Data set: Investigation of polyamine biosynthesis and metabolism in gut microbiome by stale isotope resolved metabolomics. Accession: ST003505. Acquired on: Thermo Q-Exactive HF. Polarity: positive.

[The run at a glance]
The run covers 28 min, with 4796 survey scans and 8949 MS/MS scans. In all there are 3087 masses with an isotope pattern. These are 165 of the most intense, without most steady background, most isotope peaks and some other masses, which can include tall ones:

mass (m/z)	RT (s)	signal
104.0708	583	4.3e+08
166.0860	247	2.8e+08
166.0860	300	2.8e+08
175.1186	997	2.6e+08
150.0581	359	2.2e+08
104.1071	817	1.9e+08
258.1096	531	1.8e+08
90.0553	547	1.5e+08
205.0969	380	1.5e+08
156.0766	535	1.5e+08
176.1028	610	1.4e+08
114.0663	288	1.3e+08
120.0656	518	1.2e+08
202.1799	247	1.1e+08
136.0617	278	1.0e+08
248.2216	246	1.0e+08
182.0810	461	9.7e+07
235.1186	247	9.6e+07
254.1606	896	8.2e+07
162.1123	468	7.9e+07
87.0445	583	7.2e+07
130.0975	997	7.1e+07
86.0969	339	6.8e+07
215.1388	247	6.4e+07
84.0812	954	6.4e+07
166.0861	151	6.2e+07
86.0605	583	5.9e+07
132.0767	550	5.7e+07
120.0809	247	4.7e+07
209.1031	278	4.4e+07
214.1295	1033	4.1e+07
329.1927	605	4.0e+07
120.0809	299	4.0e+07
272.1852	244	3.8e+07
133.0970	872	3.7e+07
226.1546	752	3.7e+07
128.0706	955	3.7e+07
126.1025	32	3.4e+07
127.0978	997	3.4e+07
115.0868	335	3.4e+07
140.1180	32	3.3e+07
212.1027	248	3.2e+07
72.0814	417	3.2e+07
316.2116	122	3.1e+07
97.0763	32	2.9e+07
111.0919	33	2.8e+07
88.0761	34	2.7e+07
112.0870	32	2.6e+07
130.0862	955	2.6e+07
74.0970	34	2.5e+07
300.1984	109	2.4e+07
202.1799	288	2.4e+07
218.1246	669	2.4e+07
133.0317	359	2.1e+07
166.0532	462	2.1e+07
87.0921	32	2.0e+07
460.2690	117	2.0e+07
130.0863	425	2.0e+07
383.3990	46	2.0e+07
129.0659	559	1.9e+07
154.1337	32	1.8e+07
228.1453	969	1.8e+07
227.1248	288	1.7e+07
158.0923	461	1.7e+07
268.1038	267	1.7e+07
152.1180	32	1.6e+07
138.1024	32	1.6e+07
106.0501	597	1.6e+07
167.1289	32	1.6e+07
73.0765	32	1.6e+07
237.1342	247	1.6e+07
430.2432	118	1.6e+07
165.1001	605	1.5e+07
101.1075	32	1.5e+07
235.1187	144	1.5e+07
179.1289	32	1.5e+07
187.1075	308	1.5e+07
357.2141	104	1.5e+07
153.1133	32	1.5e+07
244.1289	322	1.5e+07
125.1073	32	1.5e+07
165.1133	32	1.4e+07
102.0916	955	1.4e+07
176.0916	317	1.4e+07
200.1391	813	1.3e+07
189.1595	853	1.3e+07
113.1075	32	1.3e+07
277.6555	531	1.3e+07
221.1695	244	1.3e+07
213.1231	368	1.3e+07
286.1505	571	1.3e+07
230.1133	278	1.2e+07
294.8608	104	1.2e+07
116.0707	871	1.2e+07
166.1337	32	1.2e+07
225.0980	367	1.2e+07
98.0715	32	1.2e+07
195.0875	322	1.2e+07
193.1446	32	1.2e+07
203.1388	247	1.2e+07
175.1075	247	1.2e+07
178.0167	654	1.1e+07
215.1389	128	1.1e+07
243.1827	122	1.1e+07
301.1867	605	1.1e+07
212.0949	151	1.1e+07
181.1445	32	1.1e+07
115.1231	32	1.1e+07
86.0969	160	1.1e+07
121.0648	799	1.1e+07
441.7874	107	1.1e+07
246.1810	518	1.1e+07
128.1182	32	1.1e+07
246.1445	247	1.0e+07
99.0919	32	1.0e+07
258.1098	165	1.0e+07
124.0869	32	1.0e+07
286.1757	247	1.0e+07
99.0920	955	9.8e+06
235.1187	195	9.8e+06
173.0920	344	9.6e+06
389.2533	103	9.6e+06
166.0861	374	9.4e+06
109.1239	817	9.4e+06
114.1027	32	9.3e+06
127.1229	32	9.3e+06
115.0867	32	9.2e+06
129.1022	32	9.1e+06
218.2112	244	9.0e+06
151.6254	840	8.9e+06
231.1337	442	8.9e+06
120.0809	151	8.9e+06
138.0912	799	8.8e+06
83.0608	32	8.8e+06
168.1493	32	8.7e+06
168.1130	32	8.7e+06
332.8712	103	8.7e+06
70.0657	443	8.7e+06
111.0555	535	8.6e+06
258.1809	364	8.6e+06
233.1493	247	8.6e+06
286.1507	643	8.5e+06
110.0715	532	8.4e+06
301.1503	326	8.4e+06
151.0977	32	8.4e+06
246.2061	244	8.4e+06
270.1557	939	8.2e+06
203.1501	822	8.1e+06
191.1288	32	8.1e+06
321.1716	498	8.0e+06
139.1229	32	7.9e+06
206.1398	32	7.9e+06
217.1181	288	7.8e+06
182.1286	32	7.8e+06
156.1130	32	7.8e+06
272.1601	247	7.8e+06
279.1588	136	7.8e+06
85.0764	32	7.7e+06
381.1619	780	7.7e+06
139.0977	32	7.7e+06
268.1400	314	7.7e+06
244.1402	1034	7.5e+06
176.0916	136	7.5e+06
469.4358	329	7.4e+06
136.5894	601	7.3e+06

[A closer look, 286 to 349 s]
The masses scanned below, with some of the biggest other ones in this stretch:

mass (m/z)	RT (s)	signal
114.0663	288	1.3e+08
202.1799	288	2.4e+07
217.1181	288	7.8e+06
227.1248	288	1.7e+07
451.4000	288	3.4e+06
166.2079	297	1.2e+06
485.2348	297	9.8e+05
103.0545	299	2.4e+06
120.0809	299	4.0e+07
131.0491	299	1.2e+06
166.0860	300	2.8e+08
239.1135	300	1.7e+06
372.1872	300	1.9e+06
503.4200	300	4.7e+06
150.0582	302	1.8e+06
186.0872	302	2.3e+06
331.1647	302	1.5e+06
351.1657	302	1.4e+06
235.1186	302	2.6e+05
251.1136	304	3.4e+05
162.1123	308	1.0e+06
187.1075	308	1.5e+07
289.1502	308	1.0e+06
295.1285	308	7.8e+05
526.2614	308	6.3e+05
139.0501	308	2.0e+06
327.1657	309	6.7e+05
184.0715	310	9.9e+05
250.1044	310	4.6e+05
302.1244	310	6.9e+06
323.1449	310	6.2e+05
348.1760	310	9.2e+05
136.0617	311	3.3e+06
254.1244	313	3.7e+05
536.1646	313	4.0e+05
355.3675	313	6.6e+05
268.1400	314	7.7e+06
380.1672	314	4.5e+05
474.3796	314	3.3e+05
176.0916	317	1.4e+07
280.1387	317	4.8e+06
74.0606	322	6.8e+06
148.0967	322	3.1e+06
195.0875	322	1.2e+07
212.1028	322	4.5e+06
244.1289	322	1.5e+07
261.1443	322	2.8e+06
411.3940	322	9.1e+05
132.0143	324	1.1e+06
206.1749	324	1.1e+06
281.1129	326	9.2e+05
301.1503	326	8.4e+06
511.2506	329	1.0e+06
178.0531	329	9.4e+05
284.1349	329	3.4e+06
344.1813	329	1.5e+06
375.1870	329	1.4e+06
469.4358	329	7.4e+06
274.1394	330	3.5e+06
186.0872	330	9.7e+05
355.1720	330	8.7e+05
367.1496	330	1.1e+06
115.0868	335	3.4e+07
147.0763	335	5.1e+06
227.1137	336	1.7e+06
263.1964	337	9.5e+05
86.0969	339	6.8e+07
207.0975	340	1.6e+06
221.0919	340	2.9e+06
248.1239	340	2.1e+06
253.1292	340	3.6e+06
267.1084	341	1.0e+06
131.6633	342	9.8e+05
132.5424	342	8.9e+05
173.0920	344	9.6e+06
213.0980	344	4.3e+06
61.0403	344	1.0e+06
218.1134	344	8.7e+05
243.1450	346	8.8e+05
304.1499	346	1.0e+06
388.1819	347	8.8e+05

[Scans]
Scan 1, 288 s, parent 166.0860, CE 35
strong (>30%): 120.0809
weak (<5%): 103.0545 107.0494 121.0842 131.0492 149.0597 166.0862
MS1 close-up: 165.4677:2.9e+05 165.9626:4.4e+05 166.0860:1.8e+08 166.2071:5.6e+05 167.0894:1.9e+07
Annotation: Level 2: Phenylalanine | C9H11NO2 | [M+H]+ | NC(Cc1ccccc1)C(=O)O.
Peak formulas, by exact mass: 166.0862 = C9H12NO2+ precursor; 149.0597 = C9H9O2+; 131.0492 = C9H7O+; 120.0809 = C8H10N+; 107.0494 = C7H7O+; 103.0545 = C8H7+

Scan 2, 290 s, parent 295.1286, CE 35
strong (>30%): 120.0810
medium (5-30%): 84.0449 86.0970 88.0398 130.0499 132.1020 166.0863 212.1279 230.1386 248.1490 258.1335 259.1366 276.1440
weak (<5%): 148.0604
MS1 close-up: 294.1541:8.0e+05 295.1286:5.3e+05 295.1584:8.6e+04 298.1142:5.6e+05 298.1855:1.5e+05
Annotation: [M+H]+ of C14H18N2O5; best candidate, uncertain: Glutamylphenylalanine, NC(CCC(=O)NC(Cc1ccccc1)C(=O)O)C(=O)O.
Ranked candidates for C14H18N2O5 [M+H]+: 58% Glutamylphenylalanine, NC(CCC(=O)NC(Cc1ccccc1)C(=O)O)C(=O)O; 42% none of these
Peak formulas, by exact mass: 212.1279 = C11H18NO3+; 166.0863 = C9H12NO2+; 148.0604 = C5H10NO4+; 132.1020 = C6H14NO2+; 130.0499 = C5H8NO3+; 120.0810 = C8H10N+; 88.0398 = C3H6NO2+; 86.0970 = C5H12N+; 84.0449 = C4H6NO+

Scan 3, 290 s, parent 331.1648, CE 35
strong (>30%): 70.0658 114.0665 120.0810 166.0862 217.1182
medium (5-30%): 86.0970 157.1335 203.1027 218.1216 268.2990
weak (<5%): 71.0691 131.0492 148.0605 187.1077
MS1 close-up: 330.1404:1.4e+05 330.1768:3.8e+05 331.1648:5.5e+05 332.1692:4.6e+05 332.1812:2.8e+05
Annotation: Appears at about the same time as scan 1, and together they fit one molecule, C9H11NO2, as [M+H]+ there and [2M+H]+ here. From this scan alone: The ion at 166.0862 would be the monomer if this is a proton-bound dimer. By mass alone: 120.0810 C8H10N+, 114.0665 C4H8N3O+, 86.0970 C5H12N+, 70.0658 C4H8N+. No confident formula. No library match.

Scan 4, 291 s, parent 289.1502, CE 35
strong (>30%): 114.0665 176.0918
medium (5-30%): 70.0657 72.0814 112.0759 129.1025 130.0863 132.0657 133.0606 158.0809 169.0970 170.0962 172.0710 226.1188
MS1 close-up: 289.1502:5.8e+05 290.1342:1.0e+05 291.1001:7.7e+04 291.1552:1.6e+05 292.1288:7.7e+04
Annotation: C11H21N4O5+; most likely C11H20N4O5 as [M+H]+. No structure assigned.
Peak formulas, by exact mass: 226.1188 = C10H16N3O3+; 176.0918 = C7H14NO4+; 169.0970 = C8H13N2O2+; 158.0809 = C7H12NO3+; 133.0606 = C4H9N2O3+; 132.0657 = C5H10NO3+; 130.0863 = C6H12NO2+; 129.1025 = C6H13N2O+; 114.0665 = C4H8N3O+; 112.0759 = C6H10NO+; 72.0814 = C4H10N+; 70.0657 = C4H8N+

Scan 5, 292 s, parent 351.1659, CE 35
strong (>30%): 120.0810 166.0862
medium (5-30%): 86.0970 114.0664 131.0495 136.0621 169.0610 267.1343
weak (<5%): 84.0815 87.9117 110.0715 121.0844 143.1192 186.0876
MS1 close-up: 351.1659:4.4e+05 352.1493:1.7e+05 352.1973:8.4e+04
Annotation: C16H23N4O5+; most likely C16H22N4O5 as [M+H]+. No structure assigned.
Peak formulas, by exact mass: 267.1343 = C13H19N2O4+; 169.0610 = C7H9N2O3+; 166.0862 = C9H12NO2+; 131.0495 = C9H7O+; 120.0810 = C8H10N+; 114.0664 = C4H8N3O+; 86.0970 = C5H12N+

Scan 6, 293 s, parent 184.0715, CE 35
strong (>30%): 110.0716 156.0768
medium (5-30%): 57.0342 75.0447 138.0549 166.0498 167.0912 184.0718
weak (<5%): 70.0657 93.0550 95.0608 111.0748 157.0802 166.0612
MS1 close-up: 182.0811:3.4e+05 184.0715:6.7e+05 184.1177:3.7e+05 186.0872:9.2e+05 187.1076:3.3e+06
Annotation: Likely 2-formamido-3-(1H-imidazol-5-yl)propanoic acid, O=CNC(Cc1cnc[nH]1)C(=O)O (C7H9N3O3, [M+H]+).
Ranked candidates for C7H9N3O3 [M+H]+: 72% 2-formamido-3-(1H-imidazol-5-yl)propanoic acid, O=CNC(Cc1cnc[nH]1)C(=O)O; 28% none of these
Peak formulas, by exact mass: 184.0718 = C7H10N3O3+ precursor; 156.0768 = C6H10N3O2+; 110.0716 = C5H8N3+ histidine immonium; 95.0608 = C5H7N2+; 75.0447 = C3H7O2+; 57.0342 = C3H5O+

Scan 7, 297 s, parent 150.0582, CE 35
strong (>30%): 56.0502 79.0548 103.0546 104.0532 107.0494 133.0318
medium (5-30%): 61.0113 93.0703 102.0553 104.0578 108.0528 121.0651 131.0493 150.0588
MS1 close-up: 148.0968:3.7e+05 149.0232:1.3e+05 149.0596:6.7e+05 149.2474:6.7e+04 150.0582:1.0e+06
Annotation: Likely Methionine, CSCCC(N)C(=O)O (C5H11NO2S, [M+H]+). Much of the strong signal is not assigned to this ion.

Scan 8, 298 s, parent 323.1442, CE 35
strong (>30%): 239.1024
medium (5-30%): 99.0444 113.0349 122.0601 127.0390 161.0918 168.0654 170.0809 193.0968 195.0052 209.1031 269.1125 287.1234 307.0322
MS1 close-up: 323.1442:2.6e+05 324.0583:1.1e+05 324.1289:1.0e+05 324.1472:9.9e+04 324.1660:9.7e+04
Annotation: Mass differences fit 2 H2O to 287.1234, C6H10O5 to 161.0918. By mass alone: 127.0390 C6H7O3+, 122.0601 C7H8NO+, 113.0349 C4H5N2O2+, 99.0444 C5H7O2+. No confident formula. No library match.

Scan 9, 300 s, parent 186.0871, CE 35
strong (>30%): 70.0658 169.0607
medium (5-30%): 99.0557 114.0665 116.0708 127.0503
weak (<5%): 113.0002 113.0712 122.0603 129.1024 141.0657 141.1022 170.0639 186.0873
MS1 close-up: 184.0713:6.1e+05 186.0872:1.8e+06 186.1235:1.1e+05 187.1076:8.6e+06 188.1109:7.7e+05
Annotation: C7H12N3O3+; most likely C7H11N3O3 as [M+H]+. No structure assigned.
Peak formulas, by exact mass: 186.0873 = C7H12N3O3+ precursor; 169.0607 = C7H9N2O3+; 127.0503 = C5H7N2O2+; 116.0708 = C5H10NO2+; 114.0665 = C4H8N3O+; 99.0557 = C4H7N2O+; 70.0658 = C4H8N+

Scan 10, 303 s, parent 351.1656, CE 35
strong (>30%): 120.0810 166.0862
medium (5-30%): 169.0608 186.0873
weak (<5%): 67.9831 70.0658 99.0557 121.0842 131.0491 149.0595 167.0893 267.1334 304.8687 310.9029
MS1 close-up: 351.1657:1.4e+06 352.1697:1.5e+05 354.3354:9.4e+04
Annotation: C16H23N4O5+; most likely C16H22N4O5 as [M+H]+. No structure assigned.
Peak formulas, by exact mass: 186.0873 = C7H12N3O3+; 169.0608 = C7H9N2O3+; 166.0862 = C9H12NO2+; 120.0810 = C8H10N+

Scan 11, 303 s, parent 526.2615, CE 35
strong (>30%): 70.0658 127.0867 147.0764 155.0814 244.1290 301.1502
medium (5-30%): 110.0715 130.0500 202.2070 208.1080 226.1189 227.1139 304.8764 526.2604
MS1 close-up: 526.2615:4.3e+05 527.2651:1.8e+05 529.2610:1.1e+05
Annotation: C22H36N7O8+; most likely C22H35N7O8 as [M+H]+. No structure assigned.
Peak formulas, by exact mass: 526.2604 = C22H36N7O8+ precursor; 244.1290 = C10H18N3O4+; 226.1189 = C10H16N3O3+; 208.1080 = C10H14N3O2+; 155.0814 = C7H11N2O2+; 147.0764 = C5H11N2O3+; 130.0500 = C5H8NO3+; 127.0867 = C6H11N2O+; 110.0715 = C5H8N3+; 70.0658 = C4H8N+

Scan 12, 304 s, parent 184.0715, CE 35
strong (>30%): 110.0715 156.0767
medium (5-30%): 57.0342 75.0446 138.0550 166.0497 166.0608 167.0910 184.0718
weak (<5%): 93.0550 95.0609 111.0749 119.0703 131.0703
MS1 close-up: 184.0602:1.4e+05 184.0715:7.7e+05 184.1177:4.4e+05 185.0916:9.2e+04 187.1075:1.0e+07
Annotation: [M+H]+ of C7H9N3O3; best candidate, uncertain: 2-formamido-3-(1H-imidazol-5-yl)propanoic acid, O=CNC(Cc1cnc[nH]1)C(=O)O.
Ranked candidates for C7H9N3O3 [M+H]+: 53% 2-formamido-3-(1H-imidazol-5-yl)propanoic acid, O=CNC(Cc1cnc[nH]1)C(=O)O; 47% none of these
Peak formulas, by exact mass: 184.0718 = C7H10N3O3+ precursor; 166.0608 = C7H8N3O2+; 156.0767 = C6H10N3O2+; 110.0715 = C5H8N3+; 95.0609 = C5H7N2+; 75.0446 = C3H7O2+; 57.0342 = C3H5O+

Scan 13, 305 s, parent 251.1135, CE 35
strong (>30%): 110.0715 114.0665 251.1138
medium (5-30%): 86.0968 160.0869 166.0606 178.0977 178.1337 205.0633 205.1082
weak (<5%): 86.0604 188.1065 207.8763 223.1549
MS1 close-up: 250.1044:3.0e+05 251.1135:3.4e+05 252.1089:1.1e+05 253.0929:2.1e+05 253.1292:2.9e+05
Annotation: Ion formula C11H15N4O3+; adduct and structure open.
Ranked candidates for C11H16N4O4 [M+H-H2O]+: 21% Hydroxyprolyl-Histidine, O=C(O)C(Cc1cnc[nH]1)NC(=O)C1CC(O)CN1; 79% none of these
Peak formulas, by exact mass: 251.1138 = C11H15N4O3+ precursor; 205.1082 = C10H13N4O+; 188.1065 = C10H12N4+•; 178.0977 = C9H12N3O+; 166.0606 = C7H8N3O2+; 160.0869 = C9H10N3+; 114.0665 = C4H8N3O+; 110.0715 = C5H8N3+; 86.0968 = C5H12N+; 86.0604 = C4H8NO+

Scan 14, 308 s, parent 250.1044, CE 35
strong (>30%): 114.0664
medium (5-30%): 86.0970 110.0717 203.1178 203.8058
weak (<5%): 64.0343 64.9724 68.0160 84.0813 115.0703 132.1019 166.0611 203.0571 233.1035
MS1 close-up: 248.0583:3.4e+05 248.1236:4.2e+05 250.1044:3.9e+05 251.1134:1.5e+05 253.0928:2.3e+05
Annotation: By mass alone: 114.0664 C4H8N3O+, 110.0717 C5H8N3+, 86.0970 C5H12N+. No confident formula. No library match.

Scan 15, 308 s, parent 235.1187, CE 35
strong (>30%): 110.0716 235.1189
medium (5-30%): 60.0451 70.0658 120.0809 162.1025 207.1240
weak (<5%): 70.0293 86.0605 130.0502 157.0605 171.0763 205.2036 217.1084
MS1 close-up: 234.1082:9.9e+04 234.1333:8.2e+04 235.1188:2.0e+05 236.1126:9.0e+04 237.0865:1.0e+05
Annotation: Ion formula C11H15N4O2+; adduct and structure open.
Peak formulas, by exact mass: 235.1189 = C11H15N4O2+ precursor; 217.1084 = C11H13N4O+; 207.1240 = C10H15N4O+; 162.1025 = C9H12N3+; 120.0809 = C8H10N+; 110.0716 = C5H8N3+; 86.0605 = C4H8NO+; 70.0658 = C4H8N+; 70.0293 = C3H4NO+; 60.0451 = C2H6NO+

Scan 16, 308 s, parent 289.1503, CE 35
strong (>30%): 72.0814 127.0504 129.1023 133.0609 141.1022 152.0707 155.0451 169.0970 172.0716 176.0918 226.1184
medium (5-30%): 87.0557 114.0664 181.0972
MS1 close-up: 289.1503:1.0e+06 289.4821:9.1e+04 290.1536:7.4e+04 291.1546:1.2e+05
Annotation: C11H21N4O5+; most likely C11H20N4O5 as [M+H]+. No structure assigned.
Ranked candidates for C11H20N4O5 [M+H]+: 49% Gly-Asn-Val, CC(C)C(NC(=O)C(CC(N)=O)NC(=O)CN)C(=O)O; 51% none of these
Peak formulas, by exact mass: 226.1184 = C10H16N3O3+; 181.0972 = C9H13N2O2+; 176.0918 = C7H14NO4+; 172.0716 = C6H10N3O3+; 169.0970 = C8H13N2O2+; 155.0451 = C6H7N2O3+; 152.0707 = C8H10NO2+; 141.1022 = C7H13N2O+; 133.0609 = C4H9N2O3+; 129.1023 = C6H13N2O+; 127.0504 = C5H7N2O2+; 114.0664 = C4H8N3O+; 87.0557 = C3H7N2O+; 72.0814 = C4H10N+

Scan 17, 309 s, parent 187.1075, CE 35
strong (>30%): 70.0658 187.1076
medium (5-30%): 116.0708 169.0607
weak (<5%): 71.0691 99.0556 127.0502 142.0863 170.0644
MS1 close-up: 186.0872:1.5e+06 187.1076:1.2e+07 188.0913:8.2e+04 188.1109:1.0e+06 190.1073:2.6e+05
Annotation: Ion formula C8H15N2O3+; adduct and structure open. Possibly formed in the source.
Peak formulas, by exact mass: 187.1076 = C8H15N2O3+ precursor; 116.0708 = C5H10NO2+; 70.0658 = C4H8N+

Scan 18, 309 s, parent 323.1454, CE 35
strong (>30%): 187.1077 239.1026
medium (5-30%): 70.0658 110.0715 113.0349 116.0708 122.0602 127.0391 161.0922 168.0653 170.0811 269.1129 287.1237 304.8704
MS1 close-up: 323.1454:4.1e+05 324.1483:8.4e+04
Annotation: C12H23N2O8+; most likely C12H22N2O8 as [M+H]+. No structure assigned.
Peak formulas, by exact mass: 287.1237 = C12H19N2O6+; 269.1129 = C12H17N2O5+; 239.1026 = C11H15N2O4+; 187.1077 = C8H15N2O3+; 170.0811 = C8H12NO3+; 168.0653 = C8H10NO3+; 161.0922 = C6H13N2O3+; 127.0391 = C6H7O3+; 122.0602 = C7H8NO+; 116.0708 = C5H10NO2+; 113.0349 = C4H5N2O2+; 70.0658 = C4H8N+

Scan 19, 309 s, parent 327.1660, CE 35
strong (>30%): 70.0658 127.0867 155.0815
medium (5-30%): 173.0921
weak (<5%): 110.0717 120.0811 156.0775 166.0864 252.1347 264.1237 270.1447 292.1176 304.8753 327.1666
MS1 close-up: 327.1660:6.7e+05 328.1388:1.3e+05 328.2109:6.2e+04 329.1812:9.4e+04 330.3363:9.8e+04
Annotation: C14H23N4O5+; most likely C14H22N4O5 as [M+H]+. No structure assigned.
Ranked candidates for C14H22N4O5 [M+H]+: 15% NCC(=O)N1CCCC1C(=O)N1CCCC1C(=O)NCC(=O)O (in silico); 85% none of these
Peak formulas, by exact mass: 327.1666 = C14H23N4O5+ precursor; 270.1447 = C12H20N3O4+; 173.0921 = C7H13N2O3+; 155.0815 = C7H11N2O2+; 127.0867 = C6H11N2O+; 70.0658 = C4H8N+

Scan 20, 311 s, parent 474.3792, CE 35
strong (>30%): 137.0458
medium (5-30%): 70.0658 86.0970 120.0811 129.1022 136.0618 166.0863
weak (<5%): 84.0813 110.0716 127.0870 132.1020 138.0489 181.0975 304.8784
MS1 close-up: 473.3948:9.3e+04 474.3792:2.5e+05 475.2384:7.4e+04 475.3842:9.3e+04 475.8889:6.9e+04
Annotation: By mass alone: 137.0458 C5H5N4O+, 136.0618 C5H6N5+, 129.1022 C6H13N2O+, 120.0811 C8H10N+, 86.0970 C5H12N+, 70.0658 C4H8N+. No confident formula. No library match.

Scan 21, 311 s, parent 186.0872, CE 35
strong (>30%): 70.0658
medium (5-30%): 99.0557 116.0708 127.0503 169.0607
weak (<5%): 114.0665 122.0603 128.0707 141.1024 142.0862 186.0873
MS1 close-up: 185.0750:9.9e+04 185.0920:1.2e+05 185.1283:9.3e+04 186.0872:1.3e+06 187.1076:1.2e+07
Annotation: Ion formula C7H12N3O3+; adduct and structure open.
Peak formulas, by exact mass: 186.0873 = C7H12N3O3+ precursor; 169.0607 = C7H9N2O3+; 127.0503 = C5H7N2O2+; 116.0708 = C5H10NO2+; 99.0557 = C4H7N2O+; 70.0658 = C4H8N+

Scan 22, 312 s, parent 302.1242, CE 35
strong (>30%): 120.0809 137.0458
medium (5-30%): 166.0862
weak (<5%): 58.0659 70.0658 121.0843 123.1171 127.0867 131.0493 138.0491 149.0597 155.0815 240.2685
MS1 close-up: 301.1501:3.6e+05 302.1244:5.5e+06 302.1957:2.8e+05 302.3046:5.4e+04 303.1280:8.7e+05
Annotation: Ranked ion formulas (unconfirmed): C14H16N5O3+ 0.87. Top candidate: [M+H]+ of C14H15N5O3. Assuming C14H16N5O3+: peaks explained: 166.0862 C9H12NO2+, 137.0458 C5H5N4O+, 120.0809 C8H10N+. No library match.

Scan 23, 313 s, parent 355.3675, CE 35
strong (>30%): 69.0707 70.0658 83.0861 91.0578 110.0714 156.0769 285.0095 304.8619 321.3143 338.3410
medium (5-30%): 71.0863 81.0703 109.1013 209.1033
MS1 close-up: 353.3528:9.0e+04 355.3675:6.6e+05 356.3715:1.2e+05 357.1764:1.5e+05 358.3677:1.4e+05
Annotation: Ion formula C22H47N2O+; adduct and structure open. A better scan would help confirm this.

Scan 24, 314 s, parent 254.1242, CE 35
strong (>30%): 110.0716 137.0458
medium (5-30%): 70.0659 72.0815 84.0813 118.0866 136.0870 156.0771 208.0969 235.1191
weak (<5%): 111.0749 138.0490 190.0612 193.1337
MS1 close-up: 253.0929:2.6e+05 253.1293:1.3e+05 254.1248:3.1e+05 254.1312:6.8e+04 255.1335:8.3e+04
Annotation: [M+NH4]+ of C10H12N4O3; best candidate, uncertain: Didanosine, O=c1nc[nH]c2c1ncn2C1CCC(CO)O1.
Ranked candidates for C10H12N4O3 [M+NH4]+: 52% Didanosine, O=c1nc[nH]c2c1ncn2C1CCC(CO)O1; 48% none of these
Peak formulas, by exact mass: 190.0612 = C9H8N3O2+; 156.0771 = C6H10N3O2+; 137.0458 = C5H5N4O+; 136.0870 = C7H10N3+; 118.0866 = C5H12NO2+; 110.0716 = C5H8N3+; 84.0813 = C5H10N+; 72.0815 = C4H10N+; 70.0659 = C4H8N+

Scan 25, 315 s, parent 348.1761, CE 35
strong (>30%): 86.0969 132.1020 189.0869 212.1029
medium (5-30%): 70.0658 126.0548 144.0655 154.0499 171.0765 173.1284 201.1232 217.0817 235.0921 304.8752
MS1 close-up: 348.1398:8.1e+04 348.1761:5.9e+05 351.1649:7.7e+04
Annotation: C14H26N3O7+; most likely C14H25N3O7 as [M+H]+. No structure assigned.
Peak formulas, by exact mass: 235.0921 = C8H15N2O6+; 217.0817 = C8H13N2O5+; 212.1029 = C9H14N3O3+; 201.1232 = C9H17N2O3+; 189.0869 = C7H13N2O4+; 173.1284 = C8H17N2O2+; 171.0765 = C7H11N2O3+; 154.0499 = C7H8NO3+; 144.0655 = C6H10NO3+; 132.1020 = C6H14NO2+; 126.0548 = C6H8NO2+; 86.0969 = C5H12N+; 70.0658 = C4H8N+

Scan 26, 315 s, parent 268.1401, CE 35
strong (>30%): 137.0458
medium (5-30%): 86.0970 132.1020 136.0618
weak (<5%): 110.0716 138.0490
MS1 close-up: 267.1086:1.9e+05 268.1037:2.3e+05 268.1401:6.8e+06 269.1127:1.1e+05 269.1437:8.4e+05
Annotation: C11H18N5O3+; most likely C11H17N5O3 as [M+H]+. No structure assigned. Class: Carboxylic acids and derivatives.
Peak formulas, by exact mass: 137.0458 = C5H5N4O+; 136.0618 = C5H6N5+; 132.1020 = C6H14NO2+; 86.0970 = C5H12N+

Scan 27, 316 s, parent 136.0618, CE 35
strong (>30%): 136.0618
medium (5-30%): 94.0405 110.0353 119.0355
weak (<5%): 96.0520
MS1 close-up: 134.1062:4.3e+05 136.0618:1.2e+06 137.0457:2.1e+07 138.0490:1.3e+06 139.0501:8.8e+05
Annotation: Ion formula C5H6N5+; adduct and structure open.
Peak formulas, by exact mass: 136.0618 = C5H6N5+ precursor; 119.0355 = C5H3N4+; 94.0405 = C4H4N3+

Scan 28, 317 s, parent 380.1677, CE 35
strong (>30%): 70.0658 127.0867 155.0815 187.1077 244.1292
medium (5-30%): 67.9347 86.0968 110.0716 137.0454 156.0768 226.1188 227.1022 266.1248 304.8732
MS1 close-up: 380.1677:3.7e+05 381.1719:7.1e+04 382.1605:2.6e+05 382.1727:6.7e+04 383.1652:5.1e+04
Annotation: By mass alone: 156.0768 C6H10N3O2+, 127.0867 C6H11N2O+, 110.0716 C5H8N3+, 86.0968 C5H12N+, 70.0658 C4H8N+. Ranked ion formulas (unconfirmed): C15H22N7O5+ 0.09. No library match.

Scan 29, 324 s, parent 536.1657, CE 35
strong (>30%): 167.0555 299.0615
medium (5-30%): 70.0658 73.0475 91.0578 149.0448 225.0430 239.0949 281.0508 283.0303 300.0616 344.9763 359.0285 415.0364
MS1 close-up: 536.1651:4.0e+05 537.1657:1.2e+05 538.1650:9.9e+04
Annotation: By mass alone: 149.0448 C5H9O5+, 70.0658 C4H8N+. No confident formula. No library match.

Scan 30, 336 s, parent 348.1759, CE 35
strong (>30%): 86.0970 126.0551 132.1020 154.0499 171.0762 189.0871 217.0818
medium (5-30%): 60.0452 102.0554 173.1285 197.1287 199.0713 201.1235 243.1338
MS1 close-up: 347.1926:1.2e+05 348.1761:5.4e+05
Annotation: C14H26N3O7+; most likely C14H25N3O7 as [M+H]+. No structure assigned.
Peak formulas, by exact mass: 243.1338 = C11H19N2O4+; 217.0818 = C8H13N2O5+; 201.1235 = C9H17N2O3+; 199.0713 = C8H11N2O4+; 197.1287 = C10H17N2O2+; 189.0871 = C7H13N2O4+; 173.1285 = C8H17N2O2+; 171.0762 = C7H11N2O3+; 154.0499 = C7H8NO3+; 132.1020 = C6H14NO2+; 126.0551 = C6H8NO2+; 102.0554 = C4H8NO2+; 86.0970 = C5H12N+; 60.0452 = C2H6NO+

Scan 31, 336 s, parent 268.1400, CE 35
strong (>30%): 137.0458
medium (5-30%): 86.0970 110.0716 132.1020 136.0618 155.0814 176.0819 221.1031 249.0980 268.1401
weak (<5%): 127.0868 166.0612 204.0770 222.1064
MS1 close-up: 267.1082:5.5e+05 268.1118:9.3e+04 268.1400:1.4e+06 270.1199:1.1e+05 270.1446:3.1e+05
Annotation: Ion formula probably C11H18N5O3+.
Peak formulas, by exact mass: 268.1401 = C11H18N5O3+ precursor; 221.1031 = C10H13N4O2+; 176.0819 = C9H10N3O+; 155.0814 = C7H11N2O2+; 137.0458 = C5H5N4O+; 136.0618 = C5H6N5+; 132.1020 = C6H14NO2+; 110.0716 = C5H8N3+; 86.0970 = C5H12N+

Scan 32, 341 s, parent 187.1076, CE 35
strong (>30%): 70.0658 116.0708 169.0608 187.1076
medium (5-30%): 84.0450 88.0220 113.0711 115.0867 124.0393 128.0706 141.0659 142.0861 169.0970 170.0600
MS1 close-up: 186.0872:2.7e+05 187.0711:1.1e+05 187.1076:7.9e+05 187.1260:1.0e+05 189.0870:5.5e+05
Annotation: C8H15N2O3+; most likely C8H14N2O3 as [M+H]+. No structure assigned.
Ranked candidates for C8H14N2O3 [M+H]+: 29% Alanyl-proline, CC(N)C(=O)N1CCCC1C(=O)O; 71% none of these
Peak formulas, by exact mass: 187.1076 = C8H15N2O3+ precursor; 169.0970 = C8H13N2O2+; 142.0861 = C7H12NO2+; 141.0659 = C6H9N2O2+; 128.0706 = C6H10NO2+; 124.0393 = C6H6NO2+; 116.0708 = C5H10NO2+; 115.0867 = C5H11N2O+; 113.0711 = C5H9N2O+; 84.0450 = C4H6NO+; 70.0658 = C4H8N+

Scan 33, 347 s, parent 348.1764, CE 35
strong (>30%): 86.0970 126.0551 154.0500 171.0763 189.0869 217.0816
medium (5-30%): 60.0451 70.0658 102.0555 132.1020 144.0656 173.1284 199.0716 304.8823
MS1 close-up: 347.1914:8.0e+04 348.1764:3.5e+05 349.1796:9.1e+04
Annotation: C14H26N3O7+; most likely C14H25N3O7 as [M+H]+. No structure assigned.
Ranked candidates for C14H25N3O7 [M+H]+: 24% Ser-Glu-Leu, CC(C)CC(NC(=O)C(CCC(=O)O)NC(=O)C(N)CO)C(=O)O; 7% Ser-Glu-Ile, CCC(C)C(NC(=O)C(CCC(=O)O)NC(=O)C(N)CO)C(=O)O; 69% none of these
Peak formulas, by exact mass: 217.0816 = C8H13N2O5+; 199.0716 = C8H11N2O4+; 189.0869 = C7H13N2O4+; 173.1284 = C8H17N2O2+; 171.0763 = C7H11N2O3+; 154.0500 = C7H8NO3+; 144.0656 = C6H10NO3+; 132.1020 = C6H14NO2+; 126.0551 = C6H8NO2+; 102.0555 = C4H8NO2+; 86.0970 = C5H12N+; 70.0658 = C4H8N+; 60.0451 = C2H6NO+

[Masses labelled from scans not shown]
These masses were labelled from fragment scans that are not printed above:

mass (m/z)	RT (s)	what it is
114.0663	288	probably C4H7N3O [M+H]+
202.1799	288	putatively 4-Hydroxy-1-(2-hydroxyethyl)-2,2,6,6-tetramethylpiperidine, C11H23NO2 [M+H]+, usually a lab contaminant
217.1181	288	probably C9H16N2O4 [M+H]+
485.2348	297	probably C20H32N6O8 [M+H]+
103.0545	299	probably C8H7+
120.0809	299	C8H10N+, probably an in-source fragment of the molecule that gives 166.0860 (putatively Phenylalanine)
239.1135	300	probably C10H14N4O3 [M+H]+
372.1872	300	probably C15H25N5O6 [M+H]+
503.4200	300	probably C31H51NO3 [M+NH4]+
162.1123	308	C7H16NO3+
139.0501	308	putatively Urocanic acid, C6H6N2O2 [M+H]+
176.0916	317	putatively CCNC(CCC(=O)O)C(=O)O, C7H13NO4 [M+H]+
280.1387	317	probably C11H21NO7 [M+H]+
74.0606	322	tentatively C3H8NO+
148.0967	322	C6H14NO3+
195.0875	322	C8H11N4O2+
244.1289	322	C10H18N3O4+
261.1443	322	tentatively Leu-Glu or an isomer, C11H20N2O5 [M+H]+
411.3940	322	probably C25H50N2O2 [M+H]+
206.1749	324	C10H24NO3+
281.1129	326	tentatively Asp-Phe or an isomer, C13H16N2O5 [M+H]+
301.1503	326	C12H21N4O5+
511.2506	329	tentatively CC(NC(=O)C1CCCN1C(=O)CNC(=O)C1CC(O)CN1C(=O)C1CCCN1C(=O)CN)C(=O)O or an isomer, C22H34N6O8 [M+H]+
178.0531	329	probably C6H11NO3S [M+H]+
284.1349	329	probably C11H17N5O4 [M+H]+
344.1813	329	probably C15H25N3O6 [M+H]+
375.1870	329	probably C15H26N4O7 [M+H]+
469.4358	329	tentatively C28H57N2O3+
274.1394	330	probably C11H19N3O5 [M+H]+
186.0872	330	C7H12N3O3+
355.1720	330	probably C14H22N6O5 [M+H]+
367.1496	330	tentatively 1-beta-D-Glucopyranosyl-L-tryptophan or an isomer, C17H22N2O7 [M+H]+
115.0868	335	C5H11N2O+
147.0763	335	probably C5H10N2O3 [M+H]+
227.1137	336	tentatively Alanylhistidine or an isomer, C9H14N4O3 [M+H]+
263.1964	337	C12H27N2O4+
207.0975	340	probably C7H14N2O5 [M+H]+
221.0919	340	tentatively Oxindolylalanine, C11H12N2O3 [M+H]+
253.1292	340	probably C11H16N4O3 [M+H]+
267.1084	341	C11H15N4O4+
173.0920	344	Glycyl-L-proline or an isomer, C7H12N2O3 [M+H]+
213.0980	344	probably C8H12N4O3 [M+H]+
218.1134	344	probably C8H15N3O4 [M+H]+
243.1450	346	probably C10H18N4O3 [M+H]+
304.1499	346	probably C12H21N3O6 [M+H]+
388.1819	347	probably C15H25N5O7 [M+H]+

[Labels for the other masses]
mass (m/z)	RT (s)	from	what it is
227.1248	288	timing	probably [2M+H]+ of the molecule that gives 114.0663 (C4H7N3O)
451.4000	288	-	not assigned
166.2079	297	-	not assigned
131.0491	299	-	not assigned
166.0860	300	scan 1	putatively Phenylalanine, C9H11NO2 [M+H]+
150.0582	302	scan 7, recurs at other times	likely Methionine, C5H11NO2S [M+H]+ (the spectrum may be mixed) (perhaps background, or a peak's tail)
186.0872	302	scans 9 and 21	probably C7H11N3O3 [M+H]+
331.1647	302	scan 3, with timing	probably [2M+H]+ of the molecule that gives 166.0860 (putatively Phenylalanine)
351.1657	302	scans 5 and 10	probably C16H22N4O5 [M+H]+
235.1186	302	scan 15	C11H15N4O2+
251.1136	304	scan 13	C11H15N4O3+
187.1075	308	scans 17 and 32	probably C8H14N2O3 [M+H]+
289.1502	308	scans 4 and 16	probably C11H20N4O5 [M+H]+
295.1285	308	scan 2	tentatively Glutamylphenylalanine, C14H18N2O5 [M+H]+
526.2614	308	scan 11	probably C22H35N7O8 [M+H]+
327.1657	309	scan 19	probably C14H22N4O5 [M+H]+
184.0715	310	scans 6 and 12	likely 2-formamido-3-(1H-imidazol-5-yl)propanoic acid, C7H9N3O3 [M+H]+
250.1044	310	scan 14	not assigned
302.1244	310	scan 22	not assigned
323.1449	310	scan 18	probably C12H22N2O8 [M+H]+
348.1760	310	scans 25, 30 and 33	probably C14H25N3O7 [M+H]+
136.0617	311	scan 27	C5H6N5+
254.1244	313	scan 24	tentatively Didanosine, C10H12N4O3 [M+NH4]+
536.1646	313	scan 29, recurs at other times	not assigned (perhaps background, or a peak's tail)
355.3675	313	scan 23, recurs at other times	probably C22H47N2O+ (perhaps background, or a peak's tail)
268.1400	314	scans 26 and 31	probably C11H17N5O3 [M+H]+
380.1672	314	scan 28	not assigned
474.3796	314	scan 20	not assigned
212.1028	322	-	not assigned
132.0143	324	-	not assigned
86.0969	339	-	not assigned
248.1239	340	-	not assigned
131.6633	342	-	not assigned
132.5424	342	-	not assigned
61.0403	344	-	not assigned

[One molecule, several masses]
- At 288 s, 2 masses probably come from one molecule, C4H7N3O: 114.0663 [M+H]+ and 227.1248 [2M+H]+.
- At 300 s, 3 masses probably come from one molecule, putatively Phenylalanine (C9H11NO2): 166.0860 [M+H]+, 331.1647 [2M+H]+ and 120.0809 fragment.